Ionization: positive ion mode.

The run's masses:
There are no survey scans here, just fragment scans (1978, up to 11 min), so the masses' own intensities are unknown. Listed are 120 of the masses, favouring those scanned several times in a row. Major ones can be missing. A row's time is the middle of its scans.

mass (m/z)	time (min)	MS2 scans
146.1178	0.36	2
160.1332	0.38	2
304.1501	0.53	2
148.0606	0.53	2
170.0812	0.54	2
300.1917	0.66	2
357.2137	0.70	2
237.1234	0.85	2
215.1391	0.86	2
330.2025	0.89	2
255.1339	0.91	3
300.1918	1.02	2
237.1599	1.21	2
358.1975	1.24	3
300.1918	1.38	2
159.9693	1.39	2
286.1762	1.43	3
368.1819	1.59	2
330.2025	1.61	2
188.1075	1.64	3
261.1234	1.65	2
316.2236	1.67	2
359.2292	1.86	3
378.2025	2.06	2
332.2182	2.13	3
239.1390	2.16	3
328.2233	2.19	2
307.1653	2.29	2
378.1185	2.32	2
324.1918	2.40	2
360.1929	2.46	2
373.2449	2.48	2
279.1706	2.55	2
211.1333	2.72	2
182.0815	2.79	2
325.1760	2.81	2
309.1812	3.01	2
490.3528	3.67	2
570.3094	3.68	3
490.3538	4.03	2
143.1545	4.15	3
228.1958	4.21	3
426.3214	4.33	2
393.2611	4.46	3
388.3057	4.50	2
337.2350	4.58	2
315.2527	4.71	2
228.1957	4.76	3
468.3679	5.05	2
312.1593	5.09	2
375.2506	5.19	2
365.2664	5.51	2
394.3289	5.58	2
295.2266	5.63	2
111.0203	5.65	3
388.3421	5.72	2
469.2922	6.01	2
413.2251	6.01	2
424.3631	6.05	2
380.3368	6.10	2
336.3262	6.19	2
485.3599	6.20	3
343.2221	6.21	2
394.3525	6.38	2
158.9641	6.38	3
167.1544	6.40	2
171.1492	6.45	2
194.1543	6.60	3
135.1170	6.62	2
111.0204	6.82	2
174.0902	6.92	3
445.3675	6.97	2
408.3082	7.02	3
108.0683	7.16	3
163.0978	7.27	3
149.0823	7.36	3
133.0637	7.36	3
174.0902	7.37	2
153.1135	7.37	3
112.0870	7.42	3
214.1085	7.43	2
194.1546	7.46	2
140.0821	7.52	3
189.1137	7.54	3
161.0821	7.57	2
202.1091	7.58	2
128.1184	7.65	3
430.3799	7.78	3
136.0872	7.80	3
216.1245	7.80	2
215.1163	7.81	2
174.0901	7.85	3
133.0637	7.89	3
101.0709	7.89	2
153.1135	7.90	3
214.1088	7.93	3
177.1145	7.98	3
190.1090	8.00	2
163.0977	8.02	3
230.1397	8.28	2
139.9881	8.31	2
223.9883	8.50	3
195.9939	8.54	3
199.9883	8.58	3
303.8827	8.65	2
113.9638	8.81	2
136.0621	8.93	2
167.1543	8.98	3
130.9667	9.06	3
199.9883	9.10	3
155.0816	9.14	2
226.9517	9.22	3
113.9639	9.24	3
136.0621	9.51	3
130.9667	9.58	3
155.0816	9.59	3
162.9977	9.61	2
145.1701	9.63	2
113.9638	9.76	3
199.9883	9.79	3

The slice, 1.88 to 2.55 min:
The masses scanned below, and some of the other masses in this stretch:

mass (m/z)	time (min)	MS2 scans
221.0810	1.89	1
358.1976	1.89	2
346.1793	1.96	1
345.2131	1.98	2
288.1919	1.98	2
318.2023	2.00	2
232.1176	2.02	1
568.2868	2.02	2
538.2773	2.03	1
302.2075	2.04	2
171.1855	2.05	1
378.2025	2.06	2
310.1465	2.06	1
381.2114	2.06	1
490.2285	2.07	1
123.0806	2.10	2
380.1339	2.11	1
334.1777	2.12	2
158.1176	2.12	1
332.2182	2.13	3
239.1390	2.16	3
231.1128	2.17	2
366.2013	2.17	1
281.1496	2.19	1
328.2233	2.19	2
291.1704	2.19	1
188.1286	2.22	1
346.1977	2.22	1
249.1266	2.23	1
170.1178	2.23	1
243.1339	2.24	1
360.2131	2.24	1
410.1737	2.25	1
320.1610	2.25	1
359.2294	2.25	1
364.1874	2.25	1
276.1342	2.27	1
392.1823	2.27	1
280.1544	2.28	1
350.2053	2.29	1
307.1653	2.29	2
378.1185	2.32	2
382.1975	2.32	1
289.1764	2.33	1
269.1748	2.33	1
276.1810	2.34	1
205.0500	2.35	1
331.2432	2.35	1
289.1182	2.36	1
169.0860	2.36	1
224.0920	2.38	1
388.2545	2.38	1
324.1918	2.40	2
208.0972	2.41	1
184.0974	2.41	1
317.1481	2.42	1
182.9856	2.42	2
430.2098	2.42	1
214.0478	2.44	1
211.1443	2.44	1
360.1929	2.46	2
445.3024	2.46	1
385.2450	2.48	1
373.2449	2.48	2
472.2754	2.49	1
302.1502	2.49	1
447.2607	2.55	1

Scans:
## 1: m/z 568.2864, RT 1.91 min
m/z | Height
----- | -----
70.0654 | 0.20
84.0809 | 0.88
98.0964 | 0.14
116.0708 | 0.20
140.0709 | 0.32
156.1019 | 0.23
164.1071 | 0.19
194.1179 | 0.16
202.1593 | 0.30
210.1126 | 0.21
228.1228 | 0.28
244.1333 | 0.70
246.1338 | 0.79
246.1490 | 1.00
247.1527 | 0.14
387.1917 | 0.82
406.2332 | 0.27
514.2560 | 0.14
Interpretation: C27H42N3O10+; most likely C27H41N3O10 as [M+H]+. No structure assigned. Likely class: Carboxylic acids and derivatives.
Chance of each structure for C27H41N3O10 [M+H]+: O=C(O)C(CCc1ccccc1)NC(CCCCNCC(=O)C(O)C(O)C(O)CO)C(=O)N1CCCC1C(=O)O (in silico) (0.21) | other (0.79)
Peak assignments: 70.0654 = C4H8N+ | 84.0809 = C5H10N+ | 98.0964 = C6H12N+ | 116.0708 = C5H10NO2+ | 140.0709 = C7H10NO2+ | 156.1019 = C8H14NO2+ | 164.1071 = C10H14NO+ | 194.1179 = C11H16NO2+ | 202.1593 = C14H20N+ | 210.1126 = C11H16NO3+ | 228.1228 = C11H18NO4+ | 244.1333 = C15H18NO2+ | 246.1338 = C11H20NO5+ | 246.1490 = C15H20NO2+ | 387.1917 = C21H27N2O5+ | 406.2332 = C21H32N3O5+ | 514.2560 = C27H36N3O7+ (3 H2O lost)

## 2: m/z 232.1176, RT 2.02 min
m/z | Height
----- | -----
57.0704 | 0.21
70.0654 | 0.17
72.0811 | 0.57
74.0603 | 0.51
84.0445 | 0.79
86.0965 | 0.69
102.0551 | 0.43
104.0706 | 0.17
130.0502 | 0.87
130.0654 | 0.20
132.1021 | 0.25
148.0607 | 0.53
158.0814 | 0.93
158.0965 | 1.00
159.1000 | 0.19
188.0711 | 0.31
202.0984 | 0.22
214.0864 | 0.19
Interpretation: C10H18NO5+; most likely C10H17NO5 as [M+H]+. No structure assigned. Likely class: Carboxylic acids and derivatives.
Chance of each structure for C10H17NO5 [M+H]+: CC(C)CC(=O)NC(CCC(=O)O)C(=O)O (0.20) | Glu-C5:0, CCCCC(=O)NC(CCC(=O)O)C(=O)O (in silico) (0.08) | 2-(2-methylbutanoylamino)pentanedioic acid, CCC(C)C(=O)NC(CCC(=O)O)C(=O)O (0.04) | other (0.68)
Peak assignments: 57.0704 = C4H9+ | 70.0654 = C4H8N+ | 72.0811 = C4H10N+ | 74.0603 = C3H8NO+ | 84.0445 = C4H6NO+ | 86.0965 = C5H12N+ | 102.0551 = C4H8NO2+ | 104.0706 = C4H10NO2+ | 130.0502 = C5H8NO3+ | 130.0654 = C9H8N+ | 132.1021 = C6H14NO2+ | 148.0607 = C5H10NO4+ (C5H8O lost) | 158.0814 = C7H12NO3+ (C3H6O2 lost)

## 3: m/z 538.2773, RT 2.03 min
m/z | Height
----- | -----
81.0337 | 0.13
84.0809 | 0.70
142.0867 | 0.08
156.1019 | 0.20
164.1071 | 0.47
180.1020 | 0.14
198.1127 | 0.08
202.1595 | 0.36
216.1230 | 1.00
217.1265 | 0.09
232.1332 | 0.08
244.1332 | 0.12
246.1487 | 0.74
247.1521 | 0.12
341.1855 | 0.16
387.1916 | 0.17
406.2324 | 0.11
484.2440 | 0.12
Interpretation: Low-mass fragments fit 164.1071 C10H14NO+, 156.1019 C8H14NO2+, 142.0867 C7H12NO2+, 84.0809 C5H10N+, 81.0337 C5H5O+.

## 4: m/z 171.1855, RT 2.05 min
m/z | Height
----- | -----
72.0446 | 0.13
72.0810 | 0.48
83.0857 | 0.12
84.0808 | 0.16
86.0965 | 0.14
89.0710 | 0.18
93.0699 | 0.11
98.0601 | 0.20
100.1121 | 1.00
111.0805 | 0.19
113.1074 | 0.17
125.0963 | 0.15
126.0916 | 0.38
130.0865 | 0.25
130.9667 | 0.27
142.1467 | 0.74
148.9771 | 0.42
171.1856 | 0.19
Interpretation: C10H23N2+; most likely C10H22N2 as [M+H]+. No structure assigned.
Peak assignments: 72.0810 = C4H10N+ (C6H13N lost) | 83.0857 = C6H11+ (C4H12N2 lost) | 84.0808 = C5H10N+ (C5H13N lost) | 86.0965 = C5H12N+ (C5H11N lost) | 93.0699 = C7H9+ | 100.1121 = C6H14N+ (C4H9N lost) | 113.1074 = C6H13N2+ (C4H10 lost) | 171.1856 = precursor

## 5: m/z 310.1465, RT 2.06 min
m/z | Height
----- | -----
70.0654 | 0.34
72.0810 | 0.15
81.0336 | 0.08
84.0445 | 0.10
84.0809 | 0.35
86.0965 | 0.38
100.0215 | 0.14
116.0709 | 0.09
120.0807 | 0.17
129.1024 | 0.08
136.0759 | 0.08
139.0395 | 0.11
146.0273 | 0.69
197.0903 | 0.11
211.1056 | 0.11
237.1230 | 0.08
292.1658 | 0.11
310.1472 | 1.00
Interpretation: Candidate ion formulas, none certain: C16H24NO3S+, score 0.28. Low-mass fragments fit 139.0395 C7H7O3+, 136.0759 C8H10NO+, 120.0807 C8H10N+, 116.0709 C5H10NO2+, 86.0965 C5H12N+, 84.0809 C5H10N+, 84.0445 C4H6NO+, 81.0336 C5H5O+, 72.0810 C4H10N+, 70.0654 C4H8N+.

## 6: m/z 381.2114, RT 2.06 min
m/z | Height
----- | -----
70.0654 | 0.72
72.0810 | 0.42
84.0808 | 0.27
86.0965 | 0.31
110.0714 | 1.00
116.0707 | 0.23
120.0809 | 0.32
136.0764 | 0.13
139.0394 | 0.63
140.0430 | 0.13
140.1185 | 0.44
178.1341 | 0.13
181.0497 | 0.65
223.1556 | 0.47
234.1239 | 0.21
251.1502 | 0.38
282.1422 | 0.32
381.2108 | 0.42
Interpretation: C16H30N4NaO5+; most likely C16H30N4O5 as [M+Na]+. No structure assigned. This scan alone may not settle the call.
Chance of each structure for C16H30N4O5 [M+Na]+: Ile-Gln-Val, CCC(C)C(N)C(=O)NC(CCC(N)=O)C(=O)NC(C(=O)O)C(C)C (0.11) | other (0.89)
Peak assignments: 70.0654 = C4H8N+ | 72.0810 = C4H10N+ | 84.0808 = C5H10N+ | 86.0965 = C5H12N+ | 110.0714 = C5H8N3+ | 116.0707 = C5H10NO2+ | 120.0809 = C8H10N+ | 136.0764 = C8H10NO+ | 139.0394 = C7H7O3+ | 140.1185 = C7H14N3+ | 178.1341 = C10H16N3+ | 181.0497 = C9H9O4+ | 223.1556 = C11H19N4O+ | 251.1502 = C12H19N4O2+ | 282.1422 = C11H21N3NaO4+ (C5H9NO lost) | 381.2108 = precursor

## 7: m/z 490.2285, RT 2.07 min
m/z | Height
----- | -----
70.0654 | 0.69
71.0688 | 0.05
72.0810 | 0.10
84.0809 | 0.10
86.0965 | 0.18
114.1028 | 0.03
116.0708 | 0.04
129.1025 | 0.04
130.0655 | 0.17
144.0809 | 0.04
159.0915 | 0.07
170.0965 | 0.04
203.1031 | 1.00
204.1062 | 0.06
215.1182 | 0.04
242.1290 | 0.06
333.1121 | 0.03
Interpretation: Low-mass fragments fit 159.0915 C10H11N2+, 130.0655 C9H8N+, 86.0965 C5H12N+, 84.0809 C5H10N+, 72.0810 C4H10N+, 70.0654 C4H8N+.

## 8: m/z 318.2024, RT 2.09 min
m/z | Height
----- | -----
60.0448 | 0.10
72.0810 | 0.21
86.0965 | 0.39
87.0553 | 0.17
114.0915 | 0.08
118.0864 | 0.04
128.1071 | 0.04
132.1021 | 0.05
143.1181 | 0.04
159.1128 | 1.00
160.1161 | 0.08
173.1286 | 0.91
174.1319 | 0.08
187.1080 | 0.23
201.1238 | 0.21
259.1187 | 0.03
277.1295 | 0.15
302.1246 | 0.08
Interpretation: C14H28N3O5+; most likely C14H27N3O5 as [M+H]+. No structure assigned. Likely class: Carboxylic acids and derivatives.
Chance of each structure for C14H27N3O5 [M+H]+: Ser-Val-Ile, CCC(C)C(NC(=O)C(NC(=O)C(N)CO)C(C)C)C(=O)O (0.20) | Ser-Val-Leu, CC(C)CC(NC(=O)C(NC(=O)C(N)CO)C(C)C)C(=O)O (0.15) | Ser-Leu-Val, CC(C)CC(NC(=O)C(N)CO)C(=O)NC(C(=O)O)C(C)C (0.07) | other (0.58)
Peak assignments: 60.0448 = C2H6NO+ | 72.0810 = C4H10N+ | 86.0965 = C5H12N+ | 87.0553 = C3H7N2O+ | 114.0915 = C6H12NO+ | 118.0864 = C5H12NO2+ | 128.1071 = C7H14NO+ | 132.1021 = C6H14NO2+ | 159.1128 = C7H15N2O2+ | 173.1286 = C8H17N2O2+ | 187.1080 = C8H15N2O3+ | 201.1238 = C9H17N2O3+

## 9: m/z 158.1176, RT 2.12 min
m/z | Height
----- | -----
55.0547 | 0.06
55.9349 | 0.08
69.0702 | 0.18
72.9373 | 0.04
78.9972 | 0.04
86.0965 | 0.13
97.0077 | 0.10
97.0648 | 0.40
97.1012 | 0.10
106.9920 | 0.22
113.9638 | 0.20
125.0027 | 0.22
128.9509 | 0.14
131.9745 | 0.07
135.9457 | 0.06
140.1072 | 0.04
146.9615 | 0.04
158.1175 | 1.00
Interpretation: C8H16NO2+; most likely C8H15NO2 as [M+H]+. No structure assigned.

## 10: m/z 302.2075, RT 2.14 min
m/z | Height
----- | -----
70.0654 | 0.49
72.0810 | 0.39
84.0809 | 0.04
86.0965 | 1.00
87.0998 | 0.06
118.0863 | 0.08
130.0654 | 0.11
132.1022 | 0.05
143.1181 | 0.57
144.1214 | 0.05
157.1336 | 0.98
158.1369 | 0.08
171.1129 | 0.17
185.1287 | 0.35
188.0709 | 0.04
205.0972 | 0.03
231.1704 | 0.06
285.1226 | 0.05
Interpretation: C14H28N3O4+; most likely C14H27N3O4 as [M+H]+. No structure assigned.
Peak assignments: 70.0654 = C4H8N+ | 72.0810 = C4H10N+ | 86.0965 = C5H12N+ | 118.0863 = C5H12NO2+ | 130.0654 = C9H8N+ | 132.1022 = C6H14NO2+ | 143.1181 = C7H15N2O+ | 157.1336 = C8H17N2O+ | 171.1129 = C8H15N2O2+ | 185.1287 = C9H17N2O2+ | 231.1704 = C11H23N2O3+ (C3H5NO lost)

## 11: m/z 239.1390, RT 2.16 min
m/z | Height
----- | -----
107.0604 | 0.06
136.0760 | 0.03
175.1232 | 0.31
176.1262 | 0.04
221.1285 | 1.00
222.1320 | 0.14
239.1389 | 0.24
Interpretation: C12H19N2O3+; most likely C12H18N2O3 as [M+H]+. No structure assigned. Likely class: Carboxylic acids and derivatives.
Peak assignments: 107.0604 = C6H7N2+ | 175.1232 = C11H15N2+ (CH2O2 + H2O lost) | 221.1285 = C12H17N2O2+ (H2O lost) | 239.1389 = precursor

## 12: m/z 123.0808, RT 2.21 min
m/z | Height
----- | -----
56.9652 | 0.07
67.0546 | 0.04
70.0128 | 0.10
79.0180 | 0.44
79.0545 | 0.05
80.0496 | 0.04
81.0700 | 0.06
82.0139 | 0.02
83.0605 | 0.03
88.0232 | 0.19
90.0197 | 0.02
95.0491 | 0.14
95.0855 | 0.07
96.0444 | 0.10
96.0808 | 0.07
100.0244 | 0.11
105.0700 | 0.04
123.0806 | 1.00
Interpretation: C8H11O+; most likely C8H10O as [M+H]+. No structure assigned.
Peak assignments: 67.0546 = C5H7+ (C3H4O lost) | 79.0180 = C5H3O+ (C3H8 lost) | 79.0545 = C6H7+ (C2H4O lost) | 81.0700 = C6H9+ (C2H2O lost) | 95.0491 = C6H7O+ (C2H4 lost) | 95.0855 = C7H11+ (CO lost) | 105.0700 = C8H9+ (H2O lost) | 123.0806 = precursor

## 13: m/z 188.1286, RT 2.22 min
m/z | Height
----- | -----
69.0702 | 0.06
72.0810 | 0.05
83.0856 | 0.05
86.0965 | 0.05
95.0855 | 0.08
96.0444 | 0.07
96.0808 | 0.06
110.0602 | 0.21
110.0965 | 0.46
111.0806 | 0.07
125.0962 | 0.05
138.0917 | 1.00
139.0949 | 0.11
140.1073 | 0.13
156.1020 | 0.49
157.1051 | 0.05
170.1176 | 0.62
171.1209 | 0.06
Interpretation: C9H18NO3+; most likely C9H17NO3 as [M+H]+. No structure assigned.
Peak assignments: 69.0702 = C5H9+ | 72.0810 = C4H10N+ | 83.0856 = C6H11+ | 86.0965 = C5H12N+ | 95.0855 = C7H11+ (C2H7NO3 lost) | 96.0444 = C5H6NO+ | 96.0808 = C6H10N+ (C3H8O3 lost) | 110.0602 = C6H8NO+ | 110.0965 = C7H12N+ (C2H6O3 lost) | 111.0806 = C7H11O+ (C2H7NO2 lost) | 125.0962 = C8H13O+ (CH5NO2 lost) | 138.0917 = C8H12NO+ | 140.1073 = C8H14NO+ (CH4O2 lost) | 156.1020 = C8H14NO2+ (CH4O lost) | 170.1176 = C9H16NO2+ (H2O lost)

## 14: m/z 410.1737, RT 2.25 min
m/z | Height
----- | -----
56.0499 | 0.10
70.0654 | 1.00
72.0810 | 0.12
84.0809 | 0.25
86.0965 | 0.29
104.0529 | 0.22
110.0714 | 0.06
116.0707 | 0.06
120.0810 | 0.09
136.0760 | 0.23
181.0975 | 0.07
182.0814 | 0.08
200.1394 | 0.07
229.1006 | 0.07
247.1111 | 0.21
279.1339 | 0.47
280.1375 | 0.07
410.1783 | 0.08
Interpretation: Ion formula probably C19H28N3O5S+.
Chance of each structure for C19H27N3O5S [M+H]+: Met-Pro-Tyr, CSCCC(N)C(=O)N1CCCC1C(=O)NC(Cc1ccc(O)cc1)C(=O)O (0.21) | Met-Tyr-Pro, CSCCC(N)C(=O)NC(Cc1ccc(O)cc1)C(=O)N1CCCC1C(=O)O (0.06) | Tyr-Pro-Met, CSCCC(NC(=O)C1CCCN1C(=O)C(N)Cc1ccc(O)cc1)C(=O)O (0.04) | other (0.69)
Peak assignments: 56.0499 = C3H6N+ | 70.0654 = C4H8N+ | 72.0810 = C4H10N+ | 84.0809 = C5H10N+ | 86.0965 = C5H12N+ | 104.0529 = C4H10NS+ | 110.0714 = C5H8N3+ | 116.0707 = C5H10NO2+ | 120.0810 = C8H10N+ | 136.0760 = C8H10NO+ | 181.0975 = C9H13N2O2+ | 182.0814 = C9H12NO3+ | 200.1394 = C9H18N3O2+ | 279.1339 = C14H19N2O4+ | 410.1783 = precursor

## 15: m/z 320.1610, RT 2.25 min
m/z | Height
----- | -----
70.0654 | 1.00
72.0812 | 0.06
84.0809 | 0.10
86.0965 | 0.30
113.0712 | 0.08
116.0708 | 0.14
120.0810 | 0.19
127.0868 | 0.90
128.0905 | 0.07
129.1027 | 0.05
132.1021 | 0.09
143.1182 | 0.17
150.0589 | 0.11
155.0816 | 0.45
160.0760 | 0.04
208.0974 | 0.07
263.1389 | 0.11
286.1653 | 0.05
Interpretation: [M+H]+ of C16H21N3O4; a weak lead is Gly-Phe-Pro, NCC(=O)NC(Cc1ccccc1)C(=O)N1CCCC1C(=O)O or something close to it.
Chance of each structure for C16H21N3O4 [M+H]+: Gly-Phe-Pro, NCC(=O)NC(Cc1ccccc1)C(=O)N1CCCC1C(=O)O (0.34) | Gly-Pro-Phe, NCC(=O)N1CCCC1C(=O)NC(Cc1ccccc1)C(=O)O (0.15) | other (0.51)
Peak assignments: 70.0654 = C4H8N+ | 72.0812 = C4H10N+ | 84.0809 = C5H10N+ | 86.0965 = C5H12N+ | 113.0712 = C5H9N2O+ | 116.0708 = C5H10NO2+ | 120.0810 = C8H10N+ | 127.0868 = C6H11N2O+ | 129.1027 = C6H13N2O+ | 132.1021 = C6H14NO2+ | 143.1182 = C7H15N2O+ | 155.0816 = C7H11N2O2+ | 160.0760 = C10H10NO+ | 208.0974 = C11H14NO3+ | 263.1389 = C14H19N2O3+ (C2H3NO lost)

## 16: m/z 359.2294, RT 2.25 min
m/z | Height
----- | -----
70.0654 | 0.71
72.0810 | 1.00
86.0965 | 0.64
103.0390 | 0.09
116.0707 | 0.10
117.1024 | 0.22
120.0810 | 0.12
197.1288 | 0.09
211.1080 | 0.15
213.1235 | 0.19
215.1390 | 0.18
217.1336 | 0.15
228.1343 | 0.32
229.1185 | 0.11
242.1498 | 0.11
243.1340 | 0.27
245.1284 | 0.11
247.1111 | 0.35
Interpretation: C16H31N4O5+; most likely C16H30N4O5 as [M+H]+. No structure assigned.
Peak assignments: 70.0654 = C4H8N+ | 72.0810 = C4H10N+ | 86.0965 = C5H12N+ | 103.0390 = C4H7O3+ | 116.0707 = C5H10NO2+ | 117.1024 = C5H13N2O+ | 120.0810 = C8H10N+ | 197.1288 = C10H17N2O2+ | 211.1080 = C10H15N2O3+ | 213.1235 = C10H17N2O3+ | 215.1390 = C10H19N2O3+ | 217.1336 = C13H17N2O+ | 228.1343 = C10H18N3O3+ | 229.1185 = C10H17N2O4+ | 242.1498 = C11H20N3O3+ | 243.1340 = C11H19N2O4+ | 245.1284 = C14H17N2O2+

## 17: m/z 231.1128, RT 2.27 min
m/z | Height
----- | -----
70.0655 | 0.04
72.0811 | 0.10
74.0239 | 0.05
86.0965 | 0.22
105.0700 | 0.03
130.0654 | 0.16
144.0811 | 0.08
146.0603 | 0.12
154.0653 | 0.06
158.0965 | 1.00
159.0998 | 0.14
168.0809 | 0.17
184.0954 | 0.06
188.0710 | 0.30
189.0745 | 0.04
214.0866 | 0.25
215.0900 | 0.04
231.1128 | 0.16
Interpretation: [M+H]+ of C13H14N2O2. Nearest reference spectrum Tetrahydroharman-3-carboxylic acid, CC1NC(C(=O)O)Cc2c1[nH]c1ccccc21; the fit is partial, so an isomer is as likely. Compound class: Alkaloids and derivatives / Harmala alkaloids.
Peak assignments: 74.0239 = C2H4NO2+ | 130.0654 = C9H8N+ | 144.0811 = C10H10N+ (C3H5NO2 lost) | 146.0603 = C9H8NO+ (C4H7NO lost) | 154.0653 = C11H8N+ (C2H7NO2 lost) | 158.0965 = C11H12N+ (C2H3NO2 lost) | 168.0809 = C12H10N+ (CH5NO2 lost) | 188.0710 = C11H10NO2+ (C2H5N lost) | 214.0866 = C13H12NO2+ (NH3 lost) | 231.1128 = precursor

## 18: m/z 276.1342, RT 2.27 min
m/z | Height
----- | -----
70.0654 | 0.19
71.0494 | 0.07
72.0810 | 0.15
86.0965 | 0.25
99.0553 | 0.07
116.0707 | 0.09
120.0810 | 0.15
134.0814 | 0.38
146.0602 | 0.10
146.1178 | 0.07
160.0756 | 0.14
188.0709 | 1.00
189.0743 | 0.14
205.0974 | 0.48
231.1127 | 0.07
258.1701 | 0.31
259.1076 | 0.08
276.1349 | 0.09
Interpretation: [M+H]+ of C14H17N3O3; probably Alanyl-tryptophan, CC(N)C(=O)NC(Cc1c[nH]c2ccccc12)C(=O)O or a near isomer. Likely class: Carboxylic acids and derivatives.
Peak assignments: 70.0654 = C4H8N+ | 71.0494 = C4H7O+ | 72.0810 = C4H10N+ | 86.0965 = C5H12N+ | 99.0553 = C4H7N2O+ | 116.0707 = C5H10NO2+ | 120.0810 = C8H10N+ | 134.0814 = C5H12NO3+ | 146.0602 = C9H8NO+ | 160.0756 = C10H10NO+ | 188.0709 = C11H10NO2+ (C3H8N2O lost) | 205.0974 = C11H13N2O2+ (C3H5NO lost) | 231.1127 = C13H15N2O2+ (CH3NO lost) | 259.1076 = C14H15N2O3+ (NH3 lost) | 276.1349 = precursor

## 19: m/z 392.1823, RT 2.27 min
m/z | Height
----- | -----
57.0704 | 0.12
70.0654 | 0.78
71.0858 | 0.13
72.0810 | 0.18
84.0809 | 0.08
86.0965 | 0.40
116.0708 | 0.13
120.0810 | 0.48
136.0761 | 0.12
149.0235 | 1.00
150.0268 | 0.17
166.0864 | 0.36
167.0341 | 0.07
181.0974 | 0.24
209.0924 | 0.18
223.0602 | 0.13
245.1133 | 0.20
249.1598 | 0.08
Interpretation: [M+H]+ of C19H25N3O6; a weak lead is Glu-Phe-Pro, NC(CCC(=O)O)C(=O)NC(Cc1ccccc1)C(=O)N1CCCC1C(=O)O or something close to it.
Peak assignments: 57.0704 = C4H9+ | 70.0654 = C4H8N+ | 71.0858 = C5H11+ | 72.0810 = C4H10N+ | 84.0809 = C5H10N+ | 86.0965 = C5H12N+ | 116.0708 = C5H10NO2+ | 120.0810 = C8H10N+ | 136.0761 = C8H10NO+ | 149.0235 = C8H5O3+ | 166.0864 = C9H12NO2+ | 167.0341 = C8H7O4+ | 181.0974 = C9H13N2O2+ | 209.0924 = C10H13N2O3+ | 223.0602 = C11H11O5+ | 245.1133 = C10H17N2O5+ | 249.1598 = C14H21N2O2+

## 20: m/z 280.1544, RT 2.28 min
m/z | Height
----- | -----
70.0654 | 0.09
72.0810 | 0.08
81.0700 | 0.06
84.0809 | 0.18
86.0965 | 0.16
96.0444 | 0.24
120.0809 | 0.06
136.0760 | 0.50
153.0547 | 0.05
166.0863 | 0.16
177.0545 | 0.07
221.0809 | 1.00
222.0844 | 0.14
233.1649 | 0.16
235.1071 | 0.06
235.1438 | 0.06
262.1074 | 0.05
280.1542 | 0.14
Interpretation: C15H22NO4+; most likely C15H22NO4 as [M]+. No structure assigned.
Chance of each structure for C15H22NO4 [M]+: Feruloylcholine, COc1cc(C=CC(=O)OCC[N+](C)(C)C)ccc1O (0.44) | other (0.56)
Peak assignments: 70.0654 = C4H8N+ | 72.0810 = C4H10N+ | 81.0700 = C6H9+ | 84.0809 = C5H10N+ | 86.0965 = C5H12N+ | 96.0444 = C5H6NO+ | 120.0809 = C8H10N+ | 136.0760 = C8H10NO+ | 153.0547 = C8H9O3+ | 166.0863 = C9H12NO2+ | 177.0545 = C10H9O3+ | 221.0809 = C12H13O4+ (C3H9N lost) | 280.1542 = precursor

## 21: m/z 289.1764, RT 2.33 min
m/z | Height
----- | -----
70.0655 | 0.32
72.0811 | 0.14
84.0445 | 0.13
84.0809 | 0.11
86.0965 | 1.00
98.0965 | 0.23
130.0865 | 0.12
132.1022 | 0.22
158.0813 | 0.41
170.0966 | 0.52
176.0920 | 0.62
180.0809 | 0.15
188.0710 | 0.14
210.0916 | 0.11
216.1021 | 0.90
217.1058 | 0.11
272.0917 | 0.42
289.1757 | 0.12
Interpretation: Ion formula probably C13H25N2O5+. The call may need more than this one scan.
Peak assignments: 70.0655 = C4H8N+ | 72.0811 = C4H10N+ | 84.0445 = C4H6NO+ | 84.0809 = C5H10N+ | 86.0965 = C5H12N+ | 98.0965 = C6H12N+ | 130.0865 = C6H12NO2+ | 132.1022 = C6H14NO2+ | 158.0813 = C7H12NO3+ | 170.0966 = C12H12N+ | 176.0920 = C7H14NO4+ | 289.1757 = precursor

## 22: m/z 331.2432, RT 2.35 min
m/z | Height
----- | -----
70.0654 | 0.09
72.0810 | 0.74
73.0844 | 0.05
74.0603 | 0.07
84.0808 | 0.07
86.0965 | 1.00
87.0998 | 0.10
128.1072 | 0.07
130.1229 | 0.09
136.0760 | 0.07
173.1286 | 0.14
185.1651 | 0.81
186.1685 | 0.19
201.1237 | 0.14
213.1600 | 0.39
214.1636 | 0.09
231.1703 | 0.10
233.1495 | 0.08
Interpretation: Low-mass fragments fit 173.1286 C8H17N2O2+, 130.1229 C7H16NO+, 128.1072 C7H14NO+, 86.0965 C5H12N+, 84.0808 C5H10N+, 74.0603 C3H8NO+, 72.0810 C4H10N+, 70.0654 C4H8N+.

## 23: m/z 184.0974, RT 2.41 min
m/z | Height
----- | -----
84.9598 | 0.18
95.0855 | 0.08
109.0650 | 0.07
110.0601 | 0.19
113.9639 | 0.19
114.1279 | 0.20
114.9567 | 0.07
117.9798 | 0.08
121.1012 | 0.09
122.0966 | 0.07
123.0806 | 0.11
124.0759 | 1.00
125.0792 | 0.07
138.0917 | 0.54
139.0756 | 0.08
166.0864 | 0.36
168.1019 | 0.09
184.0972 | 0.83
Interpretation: C9H14NO3+; most likely C9H13NO3 as [M+H]+. No structure assigned.
Chance of each structure for C9H13NO3 [M+H]+: CC1(C)OC(=O)C2C(=O)NCCC21 (0.07) | O=C(O)CC12CCCN1C(=O)CC2 (in silico) (0.04) | other (0.89)
Peak assignments: 95.0855 = C7H11+ (C2H3NO3 lost) | 109.0650 = C7H9O+ (C2H5NO2 lost) | 110.0601 = C6H8NO+ (C3H6O2 lost) | 122.0966 = C8H12N+ (CH2O3 lost) | 123.0806 = C8H11O+ (CH3NO2 lost) | 124.0759 = C7H10NO+ (C2H4O2 lost) | 138.0917 = C8H12NO+ (CH2O2 lost) | 139.0756 = C8H11O2+ (CH3NO lost) | 166.0864 = C9H12NO2+ (H2O lost) | 184.0972 = precursor

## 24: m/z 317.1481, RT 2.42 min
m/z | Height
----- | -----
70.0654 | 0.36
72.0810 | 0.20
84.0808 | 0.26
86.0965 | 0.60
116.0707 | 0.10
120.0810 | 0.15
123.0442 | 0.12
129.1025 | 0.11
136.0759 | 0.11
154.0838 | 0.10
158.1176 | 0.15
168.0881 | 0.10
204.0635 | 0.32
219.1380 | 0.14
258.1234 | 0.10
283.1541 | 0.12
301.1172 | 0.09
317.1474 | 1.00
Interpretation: Ion formula probably C15H22N2NaO4+. This ion alone may not settle the call.
Peak assignments: 70.0654 = C4H8N+ | 72.0810 = C4H10N+ | 84.0808 = C5H10N+ | 86.0965 = C5H12N+ | 116.0707 = C5H10NO2+ | 120.0810 = C8H10N+ | 123.0442 = C7H7O2+ | 129.1025 = C6H13N2O+ | 136.0759 = C8H10NO+ | 154.0838 = C6H13NNaO2+ | 158.1176 = C8H16NO2+ | 204.0635 = C9H11NNaO3+ | 219.1380 = C14H19O2+ (CH3N2NaO2 lost) | 258.1234 = C14H19NaO3+• | 301.1172 = C14H18N2NaO4+ (CH4 lost) | 317.1474 = precursor

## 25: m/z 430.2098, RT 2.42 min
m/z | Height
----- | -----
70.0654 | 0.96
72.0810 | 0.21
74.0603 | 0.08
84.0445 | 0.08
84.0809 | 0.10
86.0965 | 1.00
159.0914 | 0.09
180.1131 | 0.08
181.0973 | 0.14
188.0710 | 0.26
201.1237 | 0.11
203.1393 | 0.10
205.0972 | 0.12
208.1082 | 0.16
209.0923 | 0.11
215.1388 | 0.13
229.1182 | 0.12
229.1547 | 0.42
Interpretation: Candidate ion formulas, none certain: C21H28N5O5+, score 0.17; C24H29N3NaO3+, score 0.09. Low-mass fragments fit 159.0914 C10H11N2+, 86.0965 C5H12N+, 84.0809 C5H10N+, 84.0445 C4H6NO+, 74.0603 C3H8NO+, 72.0810 C4H10N+, 70.0654 C4H8N+.

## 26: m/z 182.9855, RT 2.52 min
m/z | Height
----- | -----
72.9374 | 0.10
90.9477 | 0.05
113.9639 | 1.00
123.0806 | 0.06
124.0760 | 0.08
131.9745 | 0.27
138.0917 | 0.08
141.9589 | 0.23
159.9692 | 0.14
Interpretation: Likely inorganic or metal-containing ion.

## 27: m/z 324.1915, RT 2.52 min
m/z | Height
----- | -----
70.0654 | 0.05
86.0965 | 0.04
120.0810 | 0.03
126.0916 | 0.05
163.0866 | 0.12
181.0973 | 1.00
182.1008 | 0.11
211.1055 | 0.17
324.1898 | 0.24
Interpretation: Ion C16H26N3O4+; neutral C16H25N3O4, RDBE 6; structure open.
Peak assignments: 70.0654 = C4H8N+ | 86.0965 = C5H12N+ | 126.0916 = C7H12NO+ | 163.0866 = C9H11N2O+ | 181.0973 = C9H13N2O2+ | 324.1898 = precursor

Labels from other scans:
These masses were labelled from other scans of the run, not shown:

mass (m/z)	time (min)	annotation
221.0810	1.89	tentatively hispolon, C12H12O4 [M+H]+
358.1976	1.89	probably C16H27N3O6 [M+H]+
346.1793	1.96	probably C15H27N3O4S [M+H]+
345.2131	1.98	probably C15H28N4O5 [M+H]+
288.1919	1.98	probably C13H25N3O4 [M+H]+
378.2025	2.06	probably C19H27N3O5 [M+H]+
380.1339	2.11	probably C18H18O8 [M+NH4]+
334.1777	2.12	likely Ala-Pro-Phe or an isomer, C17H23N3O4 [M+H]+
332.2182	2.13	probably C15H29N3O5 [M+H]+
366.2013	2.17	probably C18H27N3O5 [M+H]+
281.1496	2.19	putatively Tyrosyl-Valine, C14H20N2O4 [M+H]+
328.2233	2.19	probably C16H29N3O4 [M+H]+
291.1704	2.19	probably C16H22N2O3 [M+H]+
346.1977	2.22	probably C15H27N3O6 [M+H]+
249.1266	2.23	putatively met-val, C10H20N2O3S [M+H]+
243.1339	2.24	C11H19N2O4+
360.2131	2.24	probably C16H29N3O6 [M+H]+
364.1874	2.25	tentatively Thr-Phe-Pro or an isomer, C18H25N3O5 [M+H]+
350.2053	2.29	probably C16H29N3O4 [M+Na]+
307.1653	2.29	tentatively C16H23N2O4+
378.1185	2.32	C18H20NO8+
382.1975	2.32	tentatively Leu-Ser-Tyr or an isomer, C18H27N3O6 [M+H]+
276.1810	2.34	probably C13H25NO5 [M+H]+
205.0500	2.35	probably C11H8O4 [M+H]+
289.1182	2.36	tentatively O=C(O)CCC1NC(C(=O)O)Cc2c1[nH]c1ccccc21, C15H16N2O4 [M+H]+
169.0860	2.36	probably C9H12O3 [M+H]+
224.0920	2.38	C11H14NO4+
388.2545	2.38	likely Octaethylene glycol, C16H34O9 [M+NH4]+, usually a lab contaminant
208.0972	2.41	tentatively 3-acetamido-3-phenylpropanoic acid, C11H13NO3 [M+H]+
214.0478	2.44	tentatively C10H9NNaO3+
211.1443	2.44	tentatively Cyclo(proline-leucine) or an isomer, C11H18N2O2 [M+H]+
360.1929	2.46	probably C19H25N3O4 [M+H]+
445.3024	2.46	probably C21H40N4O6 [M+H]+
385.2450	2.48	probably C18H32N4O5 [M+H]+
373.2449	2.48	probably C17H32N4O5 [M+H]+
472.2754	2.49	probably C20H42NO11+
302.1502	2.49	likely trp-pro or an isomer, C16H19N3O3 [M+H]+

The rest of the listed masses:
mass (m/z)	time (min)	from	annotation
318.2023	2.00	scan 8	probably C14H27N3O5 [M+H]+
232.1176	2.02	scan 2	probably C10H17NO5 [M+H]+
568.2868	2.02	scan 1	probably C27H41N3O10 [M+H]+
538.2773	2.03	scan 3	unlabelled
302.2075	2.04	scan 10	probably C14H27N3O4 [M+H]+
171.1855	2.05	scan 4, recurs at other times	probably C10H22N2 [M+H]+ (perhaps background, or a peak's tail)
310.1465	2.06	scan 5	unlabelled
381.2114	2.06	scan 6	probably C16H30N4O5 [M+Na]+
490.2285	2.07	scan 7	unlabelled
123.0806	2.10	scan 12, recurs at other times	probably C8H10O [M+H]+ (perhaps background, or a peak's tail)
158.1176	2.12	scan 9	probably C8H15NO2 [M+H]+
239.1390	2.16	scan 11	probably C12H18N2O3 [M+H]+
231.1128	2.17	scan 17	tentatively Tetrahydroharman-3-carboxylic acid or an isomer, C13H14N2O2 [M+H]+
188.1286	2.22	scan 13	probably C9H17NO3 [M+H]+
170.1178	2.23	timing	probably [M+H-H2O]+ of the molecule that gives 188.1286 (C9H17NO3)
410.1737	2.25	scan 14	tentatively C19H28N3O5S+
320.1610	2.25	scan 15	tentatively Gly-Phe-Pro or an isomer, C16H21N3O4 [M+H]+
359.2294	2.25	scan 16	probably C16H30N4O5 [M+H]+
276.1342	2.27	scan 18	likely Alanyl-tryptophan or an isomer, C14H17N3O3 [M+H]+
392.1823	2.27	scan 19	tentatively Glu-Phe-Pro or an isomer, C19H25N3O6 [M+H]+
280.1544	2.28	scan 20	probably C15H22NO4 [M]+
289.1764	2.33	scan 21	tentatively C13H25N2O5+
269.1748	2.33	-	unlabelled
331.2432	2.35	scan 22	unlabelled
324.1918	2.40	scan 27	C16H26N3O4+
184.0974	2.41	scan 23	probably C9H13NO3 [M+H]+
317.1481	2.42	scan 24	tentatively C15H22N2NaO4+
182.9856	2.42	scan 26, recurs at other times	probably an inorganic or metal-containing ion (perhaps background, or a peak's tail)
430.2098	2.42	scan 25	unlabelled
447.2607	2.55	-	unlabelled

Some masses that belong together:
- At 2.22 min, 2 masses probably come from one molecule, C9H17NO3: 188.1286 [M+H]+ and 170.1178 [M+H-H2O]+.